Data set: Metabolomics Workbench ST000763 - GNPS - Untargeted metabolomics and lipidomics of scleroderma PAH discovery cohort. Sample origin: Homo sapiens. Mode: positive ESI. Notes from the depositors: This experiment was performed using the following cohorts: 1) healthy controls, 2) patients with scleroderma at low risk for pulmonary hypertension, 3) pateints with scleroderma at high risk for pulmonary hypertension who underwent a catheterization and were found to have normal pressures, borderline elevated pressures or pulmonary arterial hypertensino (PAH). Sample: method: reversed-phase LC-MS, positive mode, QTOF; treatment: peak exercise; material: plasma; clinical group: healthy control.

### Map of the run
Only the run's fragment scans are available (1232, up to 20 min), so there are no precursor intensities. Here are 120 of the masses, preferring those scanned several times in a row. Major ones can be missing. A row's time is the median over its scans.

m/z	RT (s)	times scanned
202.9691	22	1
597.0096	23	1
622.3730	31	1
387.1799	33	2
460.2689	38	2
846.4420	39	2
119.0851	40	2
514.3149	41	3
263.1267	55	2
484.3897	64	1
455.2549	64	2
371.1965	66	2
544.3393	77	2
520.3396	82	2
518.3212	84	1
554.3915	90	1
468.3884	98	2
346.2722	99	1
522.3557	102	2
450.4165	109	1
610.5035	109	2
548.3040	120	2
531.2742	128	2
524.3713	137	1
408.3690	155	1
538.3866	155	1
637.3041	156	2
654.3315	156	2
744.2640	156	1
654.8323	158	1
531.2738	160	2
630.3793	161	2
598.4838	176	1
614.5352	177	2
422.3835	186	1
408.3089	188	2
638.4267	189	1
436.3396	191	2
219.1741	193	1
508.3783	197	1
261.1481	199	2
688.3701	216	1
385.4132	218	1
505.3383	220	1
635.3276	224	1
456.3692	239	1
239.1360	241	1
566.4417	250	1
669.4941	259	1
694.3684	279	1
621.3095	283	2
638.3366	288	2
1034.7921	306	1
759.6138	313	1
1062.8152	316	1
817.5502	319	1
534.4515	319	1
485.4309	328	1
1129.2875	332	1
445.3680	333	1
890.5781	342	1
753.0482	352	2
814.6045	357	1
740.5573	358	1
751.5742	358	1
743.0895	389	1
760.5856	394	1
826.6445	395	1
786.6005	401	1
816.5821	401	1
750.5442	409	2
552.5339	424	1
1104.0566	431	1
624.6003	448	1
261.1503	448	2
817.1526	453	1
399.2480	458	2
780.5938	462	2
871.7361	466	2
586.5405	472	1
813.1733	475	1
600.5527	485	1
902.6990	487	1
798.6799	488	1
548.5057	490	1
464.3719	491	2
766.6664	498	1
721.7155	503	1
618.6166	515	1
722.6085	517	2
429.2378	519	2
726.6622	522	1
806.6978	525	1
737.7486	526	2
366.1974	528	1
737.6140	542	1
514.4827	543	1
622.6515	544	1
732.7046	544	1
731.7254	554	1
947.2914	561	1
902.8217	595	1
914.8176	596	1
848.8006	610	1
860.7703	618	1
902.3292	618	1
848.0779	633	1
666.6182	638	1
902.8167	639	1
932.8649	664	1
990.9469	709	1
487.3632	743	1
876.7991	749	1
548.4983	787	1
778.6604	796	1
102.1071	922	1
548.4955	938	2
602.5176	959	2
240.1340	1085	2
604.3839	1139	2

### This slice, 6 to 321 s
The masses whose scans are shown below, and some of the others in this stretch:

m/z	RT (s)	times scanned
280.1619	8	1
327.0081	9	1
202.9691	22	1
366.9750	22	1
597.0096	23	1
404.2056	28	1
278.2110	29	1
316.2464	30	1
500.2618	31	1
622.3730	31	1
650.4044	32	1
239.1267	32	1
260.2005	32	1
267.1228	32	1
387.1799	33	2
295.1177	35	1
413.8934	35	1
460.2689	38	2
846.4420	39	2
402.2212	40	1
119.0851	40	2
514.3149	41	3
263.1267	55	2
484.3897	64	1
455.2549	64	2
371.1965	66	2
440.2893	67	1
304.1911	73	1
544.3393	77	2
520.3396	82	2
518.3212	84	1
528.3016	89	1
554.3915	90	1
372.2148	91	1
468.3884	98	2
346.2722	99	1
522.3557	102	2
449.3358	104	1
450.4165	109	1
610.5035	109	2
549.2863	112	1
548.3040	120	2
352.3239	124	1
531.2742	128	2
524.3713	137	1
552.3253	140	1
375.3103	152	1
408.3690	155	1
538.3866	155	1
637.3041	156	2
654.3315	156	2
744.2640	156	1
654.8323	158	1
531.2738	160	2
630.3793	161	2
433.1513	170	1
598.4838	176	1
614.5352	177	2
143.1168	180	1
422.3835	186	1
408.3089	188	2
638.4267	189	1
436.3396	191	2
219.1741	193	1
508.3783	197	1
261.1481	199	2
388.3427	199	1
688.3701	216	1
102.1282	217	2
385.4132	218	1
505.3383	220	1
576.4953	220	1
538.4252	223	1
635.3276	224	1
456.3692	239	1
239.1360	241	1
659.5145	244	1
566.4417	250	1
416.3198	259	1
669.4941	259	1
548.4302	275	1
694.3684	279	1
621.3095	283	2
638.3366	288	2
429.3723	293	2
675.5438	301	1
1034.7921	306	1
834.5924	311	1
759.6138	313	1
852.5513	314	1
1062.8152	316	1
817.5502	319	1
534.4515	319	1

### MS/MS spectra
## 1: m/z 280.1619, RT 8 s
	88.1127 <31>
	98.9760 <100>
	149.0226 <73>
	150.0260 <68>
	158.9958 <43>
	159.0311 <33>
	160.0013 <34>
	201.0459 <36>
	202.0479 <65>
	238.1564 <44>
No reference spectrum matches. No confident formula. Small ions: 88.1127 C5H14N+.

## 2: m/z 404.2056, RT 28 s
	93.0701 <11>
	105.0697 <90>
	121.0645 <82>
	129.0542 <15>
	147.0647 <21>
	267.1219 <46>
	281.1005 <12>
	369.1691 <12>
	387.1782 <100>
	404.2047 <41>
Likely formula C22H26O6 ([M+NH4]+, ion C22H30NO6+). Confidence 0.99.
Chance of each structure for C22H26O6 [M+NH4]+:
Cc1ccc(C2OC3COC(c4ccc(C)cc4)OC3C(C(O)CO)O2)cc1 47%
Cc1cccc(C2OC3COC(c4cccc(C)c4)OC3C(C(O)CO)O2)c1 6%
Cc1ccccc1C1OC2COC(c3ccccc3C)OC2C(C(O)CO)O1 5%
Cc1ccc(C2OCC(C3OC(c4ccc(C)cc4)OC3C(O)CO)O2)cc1 4%
something else 38%

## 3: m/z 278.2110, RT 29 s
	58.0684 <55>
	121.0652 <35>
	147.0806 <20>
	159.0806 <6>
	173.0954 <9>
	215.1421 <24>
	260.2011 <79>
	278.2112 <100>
C17H27NO2, seen as [M+H]+. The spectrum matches Venlafaxine, C(C(c1ccc(OC)cc1)C1(O)CCCCC1)N(C)C (MSI level 2). Regioisomers cannot be ruled out by MS2.

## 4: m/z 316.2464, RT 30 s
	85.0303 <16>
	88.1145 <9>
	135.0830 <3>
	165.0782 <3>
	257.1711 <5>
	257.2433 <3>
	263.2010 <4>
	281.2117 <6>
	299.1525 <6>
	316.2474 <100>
The ion is C17H34NO4+. This scan alone may not settle the call.

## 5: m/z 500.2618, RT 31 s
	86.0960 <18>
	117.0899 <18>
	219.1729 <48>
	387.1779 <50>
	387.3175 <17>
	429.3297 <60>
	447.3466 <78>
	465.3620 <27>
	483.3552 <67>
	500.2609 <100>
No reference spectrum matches. No confident formula. Small ions: 86.0960 C5H12N+. Commonly read as 86.0960 (leucine or isoleucine immonium), though other structures fit.

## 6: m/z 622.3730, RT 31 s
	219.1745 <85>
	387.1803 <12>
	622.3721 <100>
Tentative composition C30H54NO12+.

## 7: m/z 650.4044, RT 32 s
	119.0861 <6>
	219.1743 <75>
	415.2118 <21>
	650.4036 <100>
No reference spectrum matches. Candidate ion formulas, none certain: C39H56NO7+, score 0.51; C32H61NO10P+, score 0.17. The first would be C39H55NO7 as [M+H]+. Small ions: 119.0861 C9H11+.

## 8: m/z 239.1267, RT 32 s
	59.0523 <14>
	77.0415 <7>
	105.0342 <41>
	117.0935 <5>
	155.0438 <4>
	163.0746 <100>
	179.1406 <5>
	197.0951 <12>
Likely formula C13H18O4 ([M+H]+, ion C13H19O4+). This scan alone may not settle the call. Confidence 0.93.

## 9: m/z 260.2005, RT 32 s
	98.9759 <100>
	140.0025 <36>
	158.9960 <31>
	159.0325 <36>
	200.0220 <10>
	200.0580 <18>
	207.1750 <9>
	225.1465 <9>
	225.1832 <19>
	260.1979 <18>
Tentative composition C17H26NO+. Another ion of the same compound would help confirm this. Much of the strong signal is not assigned to this ion.

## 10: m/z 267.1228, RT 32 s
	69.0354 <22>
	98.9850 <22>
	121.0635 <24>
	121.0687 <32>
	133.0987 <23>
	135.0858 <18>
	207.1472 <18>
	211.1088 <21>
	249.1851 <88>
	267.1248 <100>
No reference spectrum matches. No confident formula.

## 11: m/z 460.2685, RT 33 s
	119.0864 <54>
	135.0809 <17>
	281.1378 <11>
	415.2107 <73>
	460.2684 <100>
Tentative composition C26H38NO6+. Confidence 0.59.

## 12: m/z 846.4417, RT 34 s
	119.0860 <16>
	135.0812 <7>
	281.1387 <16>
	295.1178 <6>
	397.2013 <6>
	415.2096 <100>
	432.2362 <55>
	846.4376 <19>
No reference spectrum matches. No confident formula. Small ions: 135.0812 C9H11O+, 119.0860 C9H11+.

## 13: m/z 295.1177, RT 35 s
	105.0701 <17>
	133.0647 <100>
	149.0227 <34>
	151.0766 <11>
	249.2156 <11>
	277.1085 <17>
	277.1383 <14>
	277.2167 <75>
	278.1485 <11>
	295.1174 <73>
Likely formula C15H18O6 ([M+H]+, ion C15H19O6+). This scan alone may not settle the call. Confidence 0.72.

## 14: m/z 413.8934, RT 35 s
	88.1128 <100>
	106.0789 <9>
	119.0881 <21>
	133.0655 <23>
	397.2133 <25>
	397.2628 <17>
Likely inorganic or metal-containing ion. This scan alone may not settle the call. Confidence 0.64.

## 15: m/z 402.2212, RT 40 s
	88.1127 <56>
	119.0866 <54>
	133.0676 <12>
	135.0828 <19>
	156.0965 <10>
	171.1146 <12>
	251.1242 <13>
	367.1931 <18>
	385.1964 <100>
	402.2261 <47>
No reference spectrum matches. Candidate ion formulas, none certain: C16H34F2N3O4S+, score 0.11. Losses from the precursor: NH3 to 385.1964. Small ions: 88.1127 C5H14N+.

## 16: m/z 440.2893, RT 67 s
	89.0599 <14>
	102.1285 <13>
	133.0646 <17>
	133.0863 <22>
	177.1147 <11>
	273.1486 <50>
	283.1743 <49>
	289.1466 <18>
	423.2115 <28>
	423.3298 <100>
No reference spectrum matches. No confident formula. Small ions: 133.0863 C6H13O3+, 102.1285 C6H16N+, 89.0599 C4H9O2+. Commonly read as 133.0863 (polyethylene glycol unit), though other structures fit.

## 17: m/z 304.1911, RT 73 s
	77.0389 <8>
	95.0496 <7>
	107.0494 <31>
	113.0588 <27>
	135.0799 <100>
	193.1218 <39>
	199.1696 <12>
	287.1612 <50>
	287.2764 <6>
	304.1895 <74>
Likely formula C18H22O3 ([M+NH4]+, ion C18H26NO3+). Confidence 0.92. Class: Benzene and substituted derivatives.
Chance of each structure for C18H22O3 [M+NH4]+:
4-[2-[4-(2-hydroxypropoxy)phenyl]propan-2-yl]phenol, CC(O)COc1ccc(C(C)(C)c2ccc(O)cc2)cc1 46%
4-[2-[4-(3-hydroxypropoxy)phenyl]propan-2-yl]phenol, CC(C)(c1ccc(O)cc1)c1ccc(OCCCO)cc1 3%
something else 51%

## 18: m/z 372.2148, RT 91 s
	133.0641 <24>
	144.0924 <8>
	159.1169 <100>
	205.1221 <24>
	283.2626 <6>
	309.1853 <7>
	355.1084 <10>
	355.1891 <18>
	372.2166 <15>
Likely formula C22H26O4 ([M+NH4]+, ion C22H30NO4+). Confidence 0.94.

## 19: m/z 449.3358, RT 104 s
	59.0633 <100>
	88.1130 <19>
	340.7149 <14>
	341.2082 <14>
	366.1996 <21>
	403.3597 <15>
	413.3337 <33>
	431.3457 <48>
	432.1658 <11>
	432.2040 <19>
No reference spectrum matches. No confident formula. Small ions: 88.1130 C5H14N+.

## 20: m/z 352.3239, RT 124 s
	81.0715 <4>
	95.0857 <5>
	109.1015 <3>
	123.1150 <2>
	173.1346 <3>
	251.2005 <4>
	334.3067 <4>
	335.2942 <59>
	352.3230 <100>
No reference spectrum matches. No confident formula. Small ions: 109.1015 C8H13+, 95.0857 C7H11+.

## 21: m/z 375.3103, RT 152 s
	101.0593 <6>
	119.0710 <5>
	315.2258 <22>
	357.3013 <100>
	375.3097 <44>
Likely formula C21H42O5 ([M+H]+, ion C21H43O5+). Confidence 0.98.
Chance of each structure for C21H42O5 [M+H]+:
[3-hydroxy-2,2-bis(hydroxymethyl)propyl] hexadecanoate, CCCCCCCCCCCCCCCC(=O)OCC(CO)(CO)CO 20%
something else 80%

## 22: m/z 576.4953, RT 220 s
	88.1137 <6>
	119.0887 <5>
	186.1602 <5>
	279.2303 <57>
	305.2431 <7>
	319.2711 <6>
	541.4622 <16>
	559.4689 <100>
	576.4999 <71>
Tentative composition C36H66NO4+. This scan alone may not settle the call.

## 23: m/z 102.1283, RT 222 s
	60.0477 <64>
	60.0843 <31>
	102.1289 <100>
Tentative composition C6H16N+.

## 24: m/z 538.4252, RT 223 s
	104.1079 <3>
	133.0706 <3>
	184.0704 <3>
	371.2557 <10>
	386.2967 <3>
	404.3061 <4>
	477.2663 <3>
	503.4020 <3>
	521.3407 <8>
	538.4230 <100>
Tentative composition C28H61NO6P+. This scan alone may not settle the call.

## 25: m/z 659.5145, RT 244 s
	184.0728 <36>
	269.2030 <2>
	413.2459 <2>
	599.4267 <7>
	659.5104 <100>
Fragments are those of a sphingomyelin. Mass fits SM 31:2;O2, C36H71N2O6P, as [M+H]+. Sum composition; the individual chains are not resolved.

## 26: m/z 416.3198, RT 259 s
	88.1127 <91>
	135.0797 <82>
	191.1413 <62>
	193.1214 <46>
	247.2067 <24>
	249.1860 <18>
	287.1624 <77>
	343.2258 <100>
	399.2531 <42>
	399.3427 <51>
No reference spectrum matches. No confident formula. Small ions: 88.1127 C5H14N+.

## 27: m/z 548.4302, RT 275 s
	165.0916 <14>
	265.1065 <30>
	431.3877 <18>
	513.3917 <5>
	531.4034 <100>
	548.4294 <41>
[M+NH4]+ of C33H54O5: vitamin e succinate, Cc1c(C)c2c(c(C)c1OC(=O)CCC(=O)O)CCC(C)(CCCC(C)CCCC(C)CCCC(C)C)O2, or an isomer much like it. Confidence 0.91.

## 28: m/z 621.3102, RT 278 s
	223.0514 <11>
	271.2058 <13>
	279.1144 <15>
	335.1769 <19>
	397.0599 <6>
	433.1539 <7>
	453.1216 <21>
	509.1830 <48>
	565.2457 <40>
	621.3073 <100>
Likely formula C33H50O7P2 ([M+H]+, ion C33H51O7P2+). Confidence 0.96.

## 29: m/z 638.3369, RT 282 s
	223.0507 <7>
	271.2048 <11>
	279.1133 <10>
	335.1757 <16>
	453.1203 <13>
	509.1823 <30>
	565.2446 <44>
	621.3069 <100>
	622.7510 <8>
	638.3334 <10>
Appears at about the same time as scan 28, and the two masses fit one molecule, C33H50O7P2, as [M+H]+ there and [M+NH4]+ here. The ion is then C33H54NO7P2+.

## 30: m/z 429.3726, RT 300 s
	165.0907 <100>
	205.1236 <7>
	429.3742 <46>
Likely formula C29H48O2 ([M+H]+, ion C29H49O2+). Confidence 0.84.
Chance of each structure for C29H48O2 [M+H]+:
Cc1c(C)c2c(c(C)c1O)CCC(C)(C=CCC(C)CCCC(C)CCCC(C)C)O2 19%
Cc1c(C)c2c(c(C)c1O)CCC(C)(CCCC(C)CCCC(C)CCC1CC1C)O2 5%
C=C(C)C(CCC(C)CCCC(C)C)CCC1(C)CCc2c(C)c(O)c(C)c(C)c2O1 4%
CCCCCCCCCCCCCC=CCC1(C)CCc2c(C)c(O)c(C)c(C)c2O1 3%
something else 69%

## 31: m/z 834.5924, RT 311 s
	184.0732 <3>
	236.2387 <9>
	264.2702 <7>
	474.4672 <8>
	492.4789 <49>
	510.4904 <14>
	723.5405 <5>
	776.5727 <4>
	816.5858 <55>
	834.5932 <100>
The ion is C44H84NO13+. Confidence 0.99. Class: Sphingolipids.

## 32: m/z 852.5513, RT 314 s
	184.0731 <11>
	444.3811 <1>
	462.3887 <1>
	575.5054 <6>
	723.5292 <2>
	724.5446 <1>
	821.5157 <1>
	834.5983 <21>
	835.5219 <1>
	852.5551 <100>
[M+H]+ of PC 42:11, C50H78NO8P (rule-based lipid annotation). Only the total of carbons and double bonds is known.

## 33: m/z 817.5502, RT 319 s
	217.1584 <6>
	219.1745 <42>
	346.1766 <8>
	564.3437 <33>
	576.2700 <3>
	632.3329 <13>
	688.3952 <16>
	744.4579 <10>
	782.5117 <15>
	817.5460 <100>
Likely formula C48H69N3O7 ([M+NH4]+, ion C48H73N4O7+). Confidence 0.74.
Chance of each structure for C48H69N3O7 [M+NH4]+:
CC(C)(C)c1cc(Cn2c(=O)n(Cc3cc(C(C)(C)C)c(O)c(C(C)(C)C)c3)c(=O)n(C(O)c3cc(C(C)(C)C)c(O)c(C(C)(C)C)c3)c2=O)cc(C(C)(C)C)c1O (in silico) 12%
CC(C)(C)c1cc(Cn2c(=O)n(Cc3cc(C(C)(C)C)c(O)c(C(C)(C)C)c3)c(=O)n(Cc3cc(C(C)(C)C)c(O)c(C(C)(C)CO)c3)c2=O)cc(C(C)(C)C)c1O (in silico) 4%
something else 84%

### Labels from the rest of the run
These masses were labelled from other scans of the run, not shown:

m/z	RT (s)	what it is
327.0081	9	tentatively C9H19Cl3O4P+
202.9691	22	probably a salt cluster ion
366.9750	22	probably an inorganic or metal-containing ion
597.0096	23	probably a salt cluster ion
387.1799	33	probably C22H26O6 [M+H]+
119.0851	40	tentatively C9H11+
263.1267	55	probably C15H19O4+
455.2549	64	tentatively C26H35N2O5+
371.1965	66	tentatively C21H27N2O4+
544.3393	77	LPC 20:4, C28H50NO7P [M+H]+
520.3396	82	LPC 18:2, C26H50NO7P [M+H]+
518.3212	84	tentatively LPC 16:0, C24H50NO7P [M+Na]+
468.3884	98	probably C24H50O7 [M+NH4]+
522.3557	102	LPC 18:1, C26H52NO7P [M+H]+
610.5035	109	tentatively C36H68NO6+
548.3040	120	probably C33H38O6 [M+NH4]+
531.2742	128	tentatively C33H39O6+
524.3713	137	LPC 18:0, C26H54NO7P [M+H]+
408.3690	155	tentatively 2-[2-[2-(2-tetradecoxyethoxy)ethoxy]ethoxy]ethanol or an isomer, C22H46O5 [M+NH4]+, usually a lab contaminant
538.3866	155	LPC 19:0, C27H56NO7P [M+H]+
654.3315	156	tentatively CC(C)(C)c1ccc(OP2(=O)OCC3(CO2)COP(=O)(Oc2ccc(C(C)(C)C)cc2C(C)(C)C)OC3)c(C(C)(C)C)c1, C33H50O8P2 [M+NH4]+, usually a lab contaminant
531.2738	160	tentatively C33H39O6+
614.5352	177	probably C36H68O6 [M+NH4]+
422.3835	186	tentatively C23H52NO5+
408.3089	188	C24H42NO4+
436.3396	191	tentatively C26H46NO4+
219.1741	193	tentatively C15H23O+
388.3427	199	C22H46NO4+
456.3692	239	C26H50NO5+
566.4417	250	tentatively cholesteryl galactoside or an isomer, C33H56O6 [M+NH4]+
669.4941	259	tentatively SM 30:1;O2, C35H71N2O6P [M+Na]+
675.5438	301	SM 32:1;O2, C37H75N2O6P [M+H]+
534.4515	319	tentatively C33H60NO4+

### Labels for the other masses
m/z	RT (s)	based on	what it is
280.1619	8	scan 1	not assigned
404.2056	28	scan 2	probably C22H26O6 [M+NH4]+
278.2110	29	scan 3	putatively Venlafaxine, C17H27NO2 [M+H]+
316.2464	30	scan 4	probably C17H34NO4+
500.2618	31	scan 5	not assigned
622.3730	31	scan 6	perhaps an isotope peak of C30H54NO12+
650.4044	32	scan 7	not assigned
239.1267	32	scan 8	probably C13H18O4 [M+H]+
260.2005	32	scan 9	tentatively C17H26NO+ (the spectrum may be mixed)
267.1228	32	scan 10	not assigned
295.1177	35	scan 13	probably C15H18O6 [M+H]+
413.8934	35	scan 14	probably an inorganic or metal-containing ion
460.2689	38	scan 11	tentatively C26H38NO6+
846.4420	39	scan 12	not assigned
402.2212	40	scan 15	not assigned
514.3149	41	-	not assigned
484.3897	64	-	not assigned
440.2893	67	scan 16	not assigned
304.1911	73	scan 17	probably C18H22O3 [M+NH4]+
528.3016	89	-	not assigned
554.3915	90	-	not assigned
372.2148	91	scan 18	probably C22H26O4 [M+NH4]+
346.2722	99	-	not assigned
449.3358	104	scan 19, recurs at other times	not assigned (perhaps background, or a peak's tail)
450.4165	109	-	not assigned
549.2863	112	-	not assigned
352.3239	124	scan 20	not assigned
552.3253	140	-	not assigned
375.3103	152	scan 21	probably C21H42O5 [M+H]+
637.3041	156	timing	probably [M+H]+ of the molecule that gives 654.3315 (C33H50O8P2), usually a lab contaminant
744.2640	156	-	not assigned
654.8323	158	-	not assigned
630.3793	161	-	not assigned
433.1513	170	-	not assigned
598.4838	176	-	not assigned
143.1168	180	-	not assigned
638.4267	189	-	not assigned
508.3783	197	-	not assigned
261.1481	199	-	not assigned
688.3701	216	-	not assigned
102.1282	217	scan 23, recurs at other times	tentatively C6H16N+ (perhaps background, or a peak's tail)
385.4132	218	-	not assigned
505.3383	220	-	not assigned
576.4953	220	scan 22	tentatively C36H66NO4+
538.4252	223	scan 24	tentatively C28H61NO6P+
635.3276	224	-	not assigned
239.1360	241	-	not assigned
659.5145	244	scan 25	SM 31:2;O2, C36H71N2O6P [M+H]+
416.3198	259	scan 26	not assigned
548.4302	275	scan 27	vitamin e succinate or an isomer, C33H54O5 [M+NH4]+
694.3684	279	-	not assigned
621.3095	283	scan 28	probably C33H50O7P2 [M+H]+
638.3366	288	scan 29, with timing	probably [M+NH4]+ of the molecule that gives 621.3095 (C33H50O7P2)
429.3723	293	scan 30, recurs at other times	probably C29H48O2 [M+H]+ (perhaps background, or a peak's tail)
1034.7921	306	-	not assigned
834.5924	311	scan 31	C44H84NO13+
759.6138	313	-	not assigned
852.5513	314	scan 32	PC 42:11, C50H78NO8P [M+H]+
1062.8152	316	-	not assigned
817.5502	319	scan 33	probably C48H69N3O7 [M+NH4]+

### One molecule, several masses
- At 156 s, 2 masses probably come from one molecule, tentatively CC(C)(C)c1ccc(OP2(=O)OCC3(CO2)COP(=O)(Oc2ccc(C(C)(C)C)cc2C(C)(C)C)OC3)c(C(C)(C)C)c1 (C33H50O8P2), usually a lab contaminant: 654.3315 [M+NH4]+ and 637.3041 [M+H]+.
- At 283 s, 2 masses probably come from one molecule, C33H50O7P2: 621.3095 [M+H]+ and 638.3366 [M+NH4]+.